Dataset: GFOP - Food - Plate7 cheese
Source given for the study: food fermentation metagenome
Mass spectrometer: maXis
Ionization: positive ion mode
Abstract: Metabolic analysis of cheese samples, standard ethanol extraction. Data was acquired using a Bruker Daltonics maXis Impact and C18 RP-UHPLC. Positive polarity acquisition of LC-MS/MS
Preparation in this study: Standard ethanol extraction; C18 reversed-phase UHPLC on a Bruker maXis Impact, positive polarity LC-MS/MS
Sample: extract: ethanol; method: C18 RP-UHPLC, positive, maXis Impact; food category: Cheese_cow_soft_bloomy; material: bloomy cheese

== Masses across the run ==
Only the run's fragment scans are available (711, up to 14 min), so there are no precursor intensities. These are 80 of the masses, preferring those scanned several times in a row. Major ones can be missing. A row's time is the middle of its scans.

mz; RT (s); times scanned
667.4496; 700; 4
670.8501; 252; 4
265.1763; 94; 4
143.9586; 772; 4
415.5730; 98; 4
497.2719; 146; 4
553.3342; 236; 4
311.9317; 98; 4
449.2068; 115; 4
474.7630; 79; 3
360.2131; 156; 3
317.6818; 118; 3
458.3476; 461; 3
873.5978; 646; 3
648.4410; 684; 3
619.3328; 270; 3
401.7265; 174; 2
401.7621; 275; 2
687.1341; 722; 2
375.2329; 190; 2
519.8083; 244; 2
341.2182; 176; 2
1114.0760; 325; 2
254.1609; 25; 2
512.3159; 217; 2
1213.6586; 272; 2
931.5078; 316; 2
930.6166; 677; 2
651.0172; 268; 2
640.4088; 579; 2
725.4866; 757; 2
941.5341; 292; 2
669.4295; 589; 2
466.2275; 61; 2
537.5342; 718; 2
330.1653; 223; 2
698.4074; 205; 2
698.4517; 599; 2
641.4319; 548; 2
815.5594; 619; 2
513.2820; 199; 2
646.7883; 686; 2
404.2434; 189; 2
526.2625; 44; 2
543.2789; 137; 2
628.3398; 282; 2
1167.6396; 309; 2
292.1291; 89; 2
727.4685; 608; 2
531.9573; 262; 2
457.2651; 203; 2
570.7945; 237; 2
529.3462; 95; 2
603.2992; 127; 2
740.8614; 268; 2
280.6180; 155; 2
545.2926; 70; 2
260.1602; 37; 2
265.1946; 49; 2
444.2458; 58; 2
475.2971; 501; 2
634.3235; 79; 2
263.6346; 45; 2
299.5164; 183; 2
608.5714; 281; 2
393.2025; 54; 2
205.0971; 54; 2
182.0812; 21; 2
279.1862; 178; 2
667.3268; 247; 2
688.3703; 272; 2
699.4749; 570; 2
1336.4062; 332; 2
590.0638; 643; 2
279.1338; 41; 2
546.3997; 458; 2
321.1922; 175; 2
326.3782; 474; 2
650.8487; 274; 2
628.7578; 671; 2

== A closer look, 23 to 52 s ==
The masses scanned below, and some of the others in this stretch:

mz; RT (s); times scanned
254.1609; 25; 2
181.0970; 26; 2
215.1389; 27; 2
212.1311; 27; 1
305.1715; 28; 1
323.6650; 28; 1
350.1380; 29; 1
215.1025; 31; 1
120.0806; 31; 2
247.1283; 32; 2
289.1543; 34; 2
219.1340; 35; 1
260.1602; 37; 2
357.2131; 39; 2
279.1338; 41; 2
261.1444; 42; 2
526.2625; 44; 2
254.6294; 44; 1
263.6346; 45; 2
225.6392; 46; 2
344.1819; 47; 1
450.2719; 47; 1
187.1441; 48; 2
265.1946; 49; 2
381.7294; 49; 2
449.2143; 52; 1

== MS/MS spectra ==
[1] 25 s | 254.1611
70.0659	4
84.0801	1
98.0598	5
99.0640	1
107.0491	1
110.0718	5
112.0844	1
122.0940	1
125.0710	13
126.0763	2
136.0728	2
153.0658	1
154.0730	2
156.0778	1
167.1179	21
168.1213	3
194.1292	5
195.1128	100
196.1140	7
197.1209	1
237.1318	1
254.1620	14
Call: [M+H]+ of C11H19N5O2; a weak lead is Verpacamide A, NC(N)=NCCCC1NC(=O)C2CCCN2C1=O or something close to it. Likely class: Carboxylic acids and derivatives.
Assigned peaks: 98.0598 C5H8NO+; 110.0718 C5H8N3+; 125.0710 C6H9N2O+; 167.1179 C9H15N2O+ (loss of C2H5N3O); 194.1292 C10H16N3O+ (loss of CH4N2O); 195.1128 C10H15N2O2+ (loss of CH5N3); 254.1620 C11H20N5O2+ (precursor)

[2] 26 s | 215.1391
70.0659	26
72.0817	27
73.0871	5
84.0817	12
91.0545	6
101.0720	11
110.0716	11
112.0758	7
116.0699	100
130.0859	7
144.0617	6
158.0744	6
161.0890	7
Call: [M+H]+ of C10H18N2O3; probably Valylproline, CC(C)C(N)C(=O)N1CCCC1C(=O)O or a near isomer. Likely class: Carboxylic acids and derivatives.
Assigned peaks: 70.0659 C4H8N+; 84.0817 C5H10N+; 91.0545 C7H7+; 112.0758 C6H10NO+; 116.0699 C5H10NO2+ (loss of C5H9NO); 130.0859 C6H12NO2+ (loss of C4H7NO)

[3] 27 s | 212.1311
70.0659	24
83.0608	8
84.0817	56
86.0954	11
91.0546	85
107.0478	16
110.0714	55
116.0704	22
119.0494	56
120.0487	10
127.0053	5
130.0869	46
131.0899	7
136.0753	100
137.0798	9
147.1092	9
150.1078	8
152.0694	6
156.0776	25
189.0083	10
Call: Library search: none. No confident formula.

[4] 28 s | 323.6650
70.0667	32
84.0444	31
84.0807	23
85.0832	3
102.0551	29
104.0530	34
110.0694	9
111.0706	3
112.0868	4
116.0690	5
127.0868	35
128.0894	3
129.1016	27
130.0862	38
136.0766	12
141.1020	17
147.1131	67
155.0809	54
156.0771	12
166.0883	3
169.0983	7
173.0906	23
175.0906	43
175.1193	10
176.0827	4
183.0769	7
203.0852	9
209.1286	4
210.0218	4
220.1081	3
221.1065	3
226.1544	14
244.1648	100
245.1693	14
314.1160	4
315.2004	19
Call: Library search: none. No confident formula. Low-mass fragments fit 102.0551 C4H8NO2+, 84.0807 C5H10N+, 84.0444 C4H6NO+. Often a marker: 84.0807 (lysine or pipecolate immonium), 84.0444 (glutamate or glutamine fragment); isomers are possible.

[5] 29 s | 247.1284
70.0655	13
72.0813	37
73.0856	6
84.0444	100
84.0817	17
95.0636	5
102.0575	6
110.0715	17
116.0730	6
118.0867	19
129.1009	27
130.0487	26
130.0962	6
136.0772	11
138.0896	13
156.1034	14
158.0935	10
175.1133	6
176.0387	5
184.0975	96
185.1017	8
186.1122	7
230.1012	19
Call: [M+H]+ of C10H18N2O5; best candidate, uncertain: gamma-glutamylvaline, CC(C)C(NC(=O)CCC(N)C(=O)O)C(=O)O. Likely class: Carboxylic acids and derivatives.
Assigned peaks: 70.0655 C4H8N+; 72.0813 C4H10N+; 84.0444 C4H6NO+; 118.0867 C5H12NO2+; 130.0487 C5H8NO3+; 184.0975 C9H14NO3+ (loss of CH5NO2); 186.1122 C9H16NO3+ (loss of CH3NO2); 230.1012 C10H16NO5+ (loss of NH3)
Possible structures for C10H18N2O5 [M+H]+ (probability): gamma-glutamylvaline, CC(C)C(NC(=O)CCC(N)C(=O)O)C(=O)O, p=0.53; 2-amino-5-[[(1S)-1-carboxybutyl]amino]-5-oxopentanoic acid, CCCC(NC(=O)CCC(N)C(=O)O)C(=O)O, p=0.04; H-glu-val-oh, CC(C)C(NC(=O)C(N)CCC(=O)O)C(=O)O, p=0.03; not listed, p=0.40

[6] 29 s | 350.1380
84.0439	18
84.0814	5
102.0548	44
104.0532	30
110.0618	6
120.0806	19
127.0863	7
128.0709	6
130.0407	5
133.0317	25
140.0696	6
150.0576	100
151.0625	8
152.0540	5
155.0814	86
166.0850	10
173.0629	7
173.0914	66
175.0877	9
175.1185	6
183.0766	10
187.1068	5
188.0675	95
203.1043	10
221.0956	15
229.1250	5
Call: [M+H]+ of C13H23N3O6S; a weak lead is Glu-Ala-Met, CSCCC(NC(=O)C(C)NC(=O)C(N)CCC(=O)O)C(=O)O or something close to it. Likely class: Polypeptides.
Assigned peaks: 84.0439 C4H6NO+; 84.0814 C5H10N+; 102.0548 C4H8NO2+; 104.0532 C4H10NS+; 120.0806 C8H10N+; 127.0863 C6H11N2O+; 128.0709 C6H10NO2+; 130.0407 C7H4N3+; 133.0317 C5H9O2S+; 140.0696 C7H10NO2+; 150.0576 C5H12NO2S+; 155.0814 C7H11N2O2+; 173.0629 C8H13O2S+; 173.0914 C7H13N2O3+; 183.0766 C8H11N2O3+; 187.1068 C8H15N2O3+; 221.0956 C8H17N2O3S+; 229.1250 C12H21O2S+

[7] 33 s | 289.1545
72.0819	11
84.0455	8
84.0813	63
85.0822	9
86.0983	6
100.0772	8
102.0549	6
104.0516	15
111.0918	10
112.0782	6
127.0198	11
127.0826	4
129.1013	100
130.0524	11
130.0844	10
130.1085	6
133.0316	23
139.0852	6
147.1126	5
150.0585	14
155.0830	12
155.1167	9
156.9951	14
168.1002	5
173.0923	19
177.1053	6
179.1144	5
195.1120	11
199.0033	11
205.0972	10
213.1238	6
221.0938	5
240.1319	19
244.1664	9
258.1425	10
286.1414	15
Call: Tentative composition C16H21N2O3+. This spectrum alone may not be enough to confirm it.
Assigned peaks: 84.0813 C5H10N+; 102.0549 C4H8NO2+; 111.0918 C6H11N2+; 129.1013 C6H13N2O+; 130.0524 C8H6N2+•; 147.1126 C6H15N2O2+; 173.0923 C7H13N2O3+; 195.1120 C10H15N2O2+ (loss of C6H6O); 205.0972 C11H13N2O2+ (loss of C5H8O); 213.1238 C10H17N2O3+ (loss of C6H4)

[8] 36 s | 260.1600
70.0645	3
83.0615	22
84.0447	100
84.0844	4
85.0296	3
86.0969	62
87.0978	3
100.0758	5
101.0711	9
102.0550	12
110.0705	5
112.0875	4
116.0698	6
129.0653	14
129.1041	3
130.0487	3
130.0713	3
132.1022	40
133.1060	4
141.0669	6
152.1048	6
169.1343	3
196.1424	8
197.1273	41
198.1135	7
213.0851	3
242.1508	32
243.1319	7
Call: [M+H]+ of C11H21N3O4; a weak lead is Gln-Leu, CC(C)CC(NC(=O)C(N)CCC(N)=O)C(=O)O or something close to it. Likely class: Carboxylic acids and derivatives.
Assigned peaks: 84.0447 C4H6NO+; 86.0969 C5H12N+; 100.0758 C5H10NO+; 101.0711 C4H9N2O+; 102.0550 C4H8NO2+; 110.0705 C5H8N3+; 112.0875 C5H10N3+; 116.0698 C5H10NO2+; 129.0653 C5H9N2O2+; 132.1022 C6H14NO2+; 197.1273 C10H17N2O2+ (loss of CH5NO2); 242.1508 C11H20N3O3+ (loss of H2O)

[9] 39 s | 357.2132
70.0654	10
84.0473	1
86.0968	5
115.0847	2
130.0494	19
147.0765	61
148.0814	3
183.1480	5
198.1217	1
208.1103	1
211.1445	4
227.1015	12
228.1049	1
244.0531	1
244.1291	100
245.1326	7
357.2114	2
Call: [M+H]+ of C16H28N4O5; a weak lead is Ile-Pro-Gln, CCC(C)C(N)C(=O)N1CCCC1C(=O)NC(CCC(N)=O)C(=O)O or something close to it.
Assigned peaks: 70.0654 C4H8N+; 86.0968 C5H12N+; 130.0494 C5H8NO3+; 147.0765 C5H11N2O3+; 183.1480 C10H19N2O+; 227.1015 C10H15N2O4+; 244.1291 C10H18N3O4+; 357.2114 C16H29N4O5+ (precursor)
Possible structures for C16H28N4O5 [M+H]+ (probability): Ile-Pro-Gln, CCC(C)C(N)C(=O)N1CCCC1C(=O)NC(CCC(N)=O)C(=O)O, p=0.38; Leu-Pro-Gln, CC(C)CC(N)C(=O)N1CCCC1C(=O)NC(CCC(N)=O)C(=O)O, p=0.20; not listed, p=0.42

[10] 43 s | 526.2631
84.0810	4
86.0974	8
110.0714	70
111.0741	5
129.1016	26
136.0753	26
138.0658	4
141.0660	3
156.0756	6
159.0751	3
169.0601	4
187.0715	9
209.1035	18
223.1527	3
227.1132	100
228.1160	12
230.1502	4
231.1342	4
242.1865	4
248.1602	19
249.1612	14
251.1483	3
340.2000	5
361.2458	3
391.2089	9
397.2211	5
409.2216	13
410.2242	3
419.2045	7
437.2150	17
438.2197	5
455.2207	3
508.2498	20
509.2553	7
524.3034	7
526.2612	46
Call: Ion C22H36N7O8+, likely [M+H]+ of C22H35N7O8; structure open. Likely class: Polypeptides. A better scan would help confirm this.
Assigned peaks: 110.0714 C5H8N3+; 129.1016 C6H13N2O+; 136.0753 C8H10NO+; 138.0658 C6H8N3O+; 209.1035 C9H13N4O2+; 419.2045 C19H27N6O5+; 437.2150 C19H29N6O6+ (loss of C3H7NO2); 508.2498 C22H34N7O7+ (loss of H2O); 526.2612 C22H36N7O8+ (precursor)
Possible structures for C22H35N7O8 [M+H]+ (probability): CCC(C)C(NC(=O)CNC(=O)C(N)CCC(=O)O)C(=O)NC(Cc1cnc[nH]1)C(=O)NC(C)C(=O)O (in silico), p=0.12; CC(C)CC(NC(=O)CNC(=O)C(N)CCC(=O)O)C(=O)NC(Cc1cnc[nH]1)C(=O)NC(C)C(=O)O, p=0.07; not listed, p=0.81

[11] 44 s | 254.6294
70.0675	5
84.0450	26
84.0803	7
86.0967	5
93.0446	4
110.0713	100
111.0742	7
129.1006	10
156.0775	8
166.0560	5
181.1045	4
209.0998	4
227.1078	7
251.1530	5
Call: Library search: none. No confident formula.

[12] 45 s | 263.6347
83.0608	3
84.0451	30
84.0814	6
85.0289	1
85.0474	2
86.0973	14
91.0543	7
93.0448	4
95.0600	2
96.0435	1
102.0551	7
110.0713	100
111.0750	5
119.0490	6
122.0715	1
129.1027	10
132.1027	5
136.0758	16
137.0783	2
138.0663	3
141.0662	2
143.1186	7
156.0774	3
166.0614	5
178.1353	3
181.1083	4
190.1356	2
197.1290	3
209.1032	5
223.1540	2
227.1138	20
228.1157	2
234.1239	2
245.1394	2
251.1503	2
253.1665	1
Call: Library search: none. No confident formula.

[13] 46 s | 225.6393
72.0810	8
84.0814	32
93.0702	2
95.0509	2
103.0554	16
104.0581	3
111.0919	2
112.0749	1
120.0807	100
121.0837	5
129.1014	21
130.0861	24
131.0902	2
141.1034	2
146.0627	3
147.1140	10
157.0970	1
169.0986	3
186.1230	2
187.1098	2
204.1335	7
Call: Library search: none. No confident formula.

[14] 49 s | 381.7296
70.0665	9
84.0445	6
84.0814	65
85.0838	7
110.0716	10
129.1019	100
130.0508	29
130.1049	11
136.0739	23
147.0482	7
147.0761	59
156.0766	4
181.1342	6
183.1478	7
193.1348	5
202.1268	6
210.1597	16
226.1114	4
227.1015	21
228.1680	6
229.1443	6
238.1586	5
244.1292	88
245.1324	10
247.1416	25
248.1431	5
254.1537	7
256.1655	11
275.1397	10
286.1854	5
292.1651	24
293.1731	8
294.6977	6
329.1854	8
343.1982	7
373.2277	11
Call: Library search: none. No confident formula. Low-mass fragments fit 147.0761 C5H11N2O3+, 84.0814 C5H10N+, 84.0445 C4H6NO+. Often a marker: 84.0814 (lysine or pipecolate immonium); isomers are possible.

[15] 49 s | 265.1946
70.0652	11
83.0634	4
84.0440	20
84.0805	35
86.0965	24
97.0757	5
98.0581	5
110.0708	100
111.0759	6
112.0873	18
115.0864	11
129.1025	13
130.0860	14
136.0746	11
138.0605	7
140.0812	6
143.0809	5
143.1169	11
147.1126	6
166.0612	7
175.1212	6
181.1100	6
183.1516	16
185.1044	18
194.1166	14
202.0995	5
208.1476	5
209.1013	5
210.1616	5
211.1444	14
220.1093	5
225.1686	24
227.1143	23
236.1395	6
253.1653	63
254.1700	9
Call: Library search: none. No confident formula. Low-mass fragments fit 147.1126 C6H15N2O2+, 86.0965 C5H12N+. Often a marker: 86.0965 (leucine or isoleucine immonium); isomers are possible.

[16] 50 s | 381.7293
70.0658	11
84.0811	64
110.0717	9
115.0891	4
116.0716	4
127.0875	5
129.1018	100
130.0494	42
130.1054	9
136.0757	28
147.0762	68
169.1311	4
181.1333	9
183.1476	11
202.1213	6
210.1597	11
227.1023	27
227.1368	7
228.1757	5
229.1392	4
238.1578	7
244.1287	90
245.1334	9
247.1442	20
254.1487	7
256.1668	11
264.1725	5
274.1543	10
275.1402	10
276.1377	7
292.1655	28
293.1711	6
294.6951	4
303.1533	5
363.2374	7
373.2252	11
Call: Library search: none. No confident formula. Low-mass fragments fit 147.0762 C5H11N2O3+, 136.0757 C8H10NO+, 130.0494 C5H8NO3+, 84.0811 C5H10N+, 70.0658 C4H8N+. Often a marker: 136.0757 (tyrosine immonium), 84.0811 (lysine or pipecolate immonium); isomers are possible.

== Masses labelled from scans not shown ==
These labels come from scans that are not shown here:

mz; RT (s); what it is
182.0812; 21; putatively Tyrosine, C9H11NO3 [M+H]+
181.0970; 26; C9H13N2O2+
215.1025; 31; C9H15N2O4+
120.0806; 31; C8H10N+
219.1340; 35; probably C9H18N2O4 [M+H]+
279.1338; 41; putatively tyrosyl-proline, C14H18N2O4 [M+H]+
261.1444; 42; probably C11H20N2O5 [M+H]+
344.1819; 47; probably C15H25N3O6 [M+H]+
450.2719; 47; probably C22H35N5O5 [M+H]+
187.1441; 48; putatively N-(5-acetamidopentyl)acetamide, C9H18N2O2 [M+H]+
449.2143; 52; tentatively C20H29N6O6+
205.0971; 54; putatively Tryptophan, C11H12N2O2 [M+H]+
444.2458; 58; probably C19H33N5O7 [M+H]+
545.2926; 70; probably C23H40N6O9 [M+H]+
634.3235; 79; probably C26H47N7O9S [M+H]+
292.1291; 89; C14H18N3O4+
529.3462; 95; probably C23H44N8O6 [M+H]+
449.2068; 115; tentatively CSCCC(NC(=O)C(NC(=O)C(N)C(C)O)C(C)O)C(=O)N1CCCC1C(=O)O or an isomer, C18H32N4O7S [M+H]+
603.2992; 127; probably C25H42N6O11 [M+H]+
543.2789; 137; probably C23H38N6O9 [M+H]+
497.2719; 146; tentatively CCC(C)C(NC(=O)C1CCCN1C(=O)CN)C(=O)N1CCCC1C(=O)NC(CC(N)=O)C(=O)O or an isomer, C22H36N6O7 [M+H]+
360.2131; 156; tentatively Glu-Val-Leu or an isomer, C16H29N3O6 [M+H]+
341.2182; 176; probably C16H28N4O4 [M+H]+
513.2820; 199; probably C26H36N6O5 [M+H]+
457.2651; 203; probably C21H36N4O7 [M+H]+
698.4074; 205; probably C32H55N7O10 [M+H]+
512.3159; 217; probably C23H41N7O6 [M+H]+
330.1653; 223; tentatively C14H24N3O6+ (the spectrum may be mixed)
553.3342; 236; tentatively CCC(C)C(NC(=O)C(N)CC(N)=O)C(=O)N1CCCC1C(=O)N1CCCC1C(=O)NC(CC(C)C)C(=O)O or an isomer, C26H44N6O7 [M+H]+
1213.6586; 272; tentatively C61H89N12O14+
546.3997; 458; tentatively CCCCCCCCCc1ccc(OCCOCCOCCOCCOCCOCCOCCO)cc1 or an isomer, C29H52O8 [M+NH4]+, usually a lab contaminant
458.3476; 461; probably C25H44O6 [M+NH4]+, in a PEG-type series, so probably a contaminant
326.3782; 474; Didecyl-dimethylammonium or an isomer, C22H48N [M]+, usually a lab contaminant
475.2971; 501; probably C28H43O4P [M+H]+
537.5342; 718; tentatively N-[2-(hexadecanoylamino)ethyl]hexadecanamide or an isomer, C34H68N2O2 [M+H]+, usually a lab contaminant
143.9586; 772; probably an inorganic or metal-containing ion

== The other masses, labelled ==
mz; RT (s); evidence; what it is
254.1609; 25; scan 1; tentatively Verpacamide A or an isomer, C11H19N5O2 [M+H]+
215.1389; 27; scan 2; likely Valylproline or an isomer, C10H18N2O3 [M+H]+
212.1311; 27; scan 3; unknown
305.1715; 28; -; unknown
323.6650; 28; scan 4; unknown
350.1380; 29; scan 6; tentatively Glu-Ala-Met or an isomer, C13H23N3O6S [M+H]+
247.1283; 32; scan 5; tentatively gamma-glutamylvaline, C10H18N2O5 [M+H]+
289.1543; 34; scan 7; tentatively C16H21N2O3+
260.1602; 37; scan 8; tentatively Gln-Leu or an isomer, C11H21N3O4 [M+H]+
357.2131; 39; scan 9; tentatively Ile-Pro-Gln or an isomer, C16H28N4O5 [M+H]+
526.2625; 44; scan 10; probably C22H35N7O8 [M+H]+
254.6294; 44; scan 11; unknown
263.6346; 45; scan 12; unknown
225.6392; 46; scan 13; unknown
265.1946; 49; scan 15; unknown
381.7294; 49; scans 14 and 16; unknown
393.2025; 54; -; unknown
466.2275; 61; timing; probably [M+Na]+ of the molecule that gives 444.2458 (C19H33N5O7)
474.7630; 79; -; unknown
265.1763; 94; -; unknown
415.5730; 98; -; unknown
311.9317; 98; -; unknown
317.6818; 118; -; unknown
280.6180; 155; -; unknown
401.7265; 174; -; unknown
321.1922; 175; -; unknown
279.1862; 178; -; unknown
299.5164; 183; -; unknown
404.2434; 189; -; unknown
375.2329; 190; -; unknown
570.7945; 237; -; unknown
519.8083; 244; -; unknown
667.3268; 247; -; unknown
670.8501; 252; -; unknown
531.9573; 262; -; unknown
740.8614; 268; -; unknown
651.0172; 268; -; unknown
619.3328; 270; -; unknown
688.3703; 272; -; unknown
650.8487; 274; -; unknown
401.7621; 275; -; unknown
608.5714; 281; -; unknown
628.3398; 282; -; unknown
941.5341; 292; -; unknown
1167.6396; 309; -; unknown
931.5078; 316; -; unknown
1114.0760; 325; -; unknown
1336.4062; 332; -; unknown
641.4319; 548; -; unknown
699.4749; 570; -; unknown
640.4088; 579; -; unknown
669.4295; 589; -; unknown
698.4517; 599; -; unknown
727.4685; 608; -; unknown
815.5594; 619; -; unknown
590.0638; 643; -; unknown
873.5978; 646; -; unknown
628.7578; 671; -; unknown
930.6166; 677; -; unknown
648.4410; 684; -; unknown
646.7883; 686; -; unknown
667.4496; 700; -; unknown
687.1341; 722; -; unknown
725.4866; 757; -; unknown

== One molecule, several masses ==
- At 58 s, 2 masses probably come from one molecule, C19H33N5O7: 444.2458 [M+H]+ and 466.2275 [M+Na]+.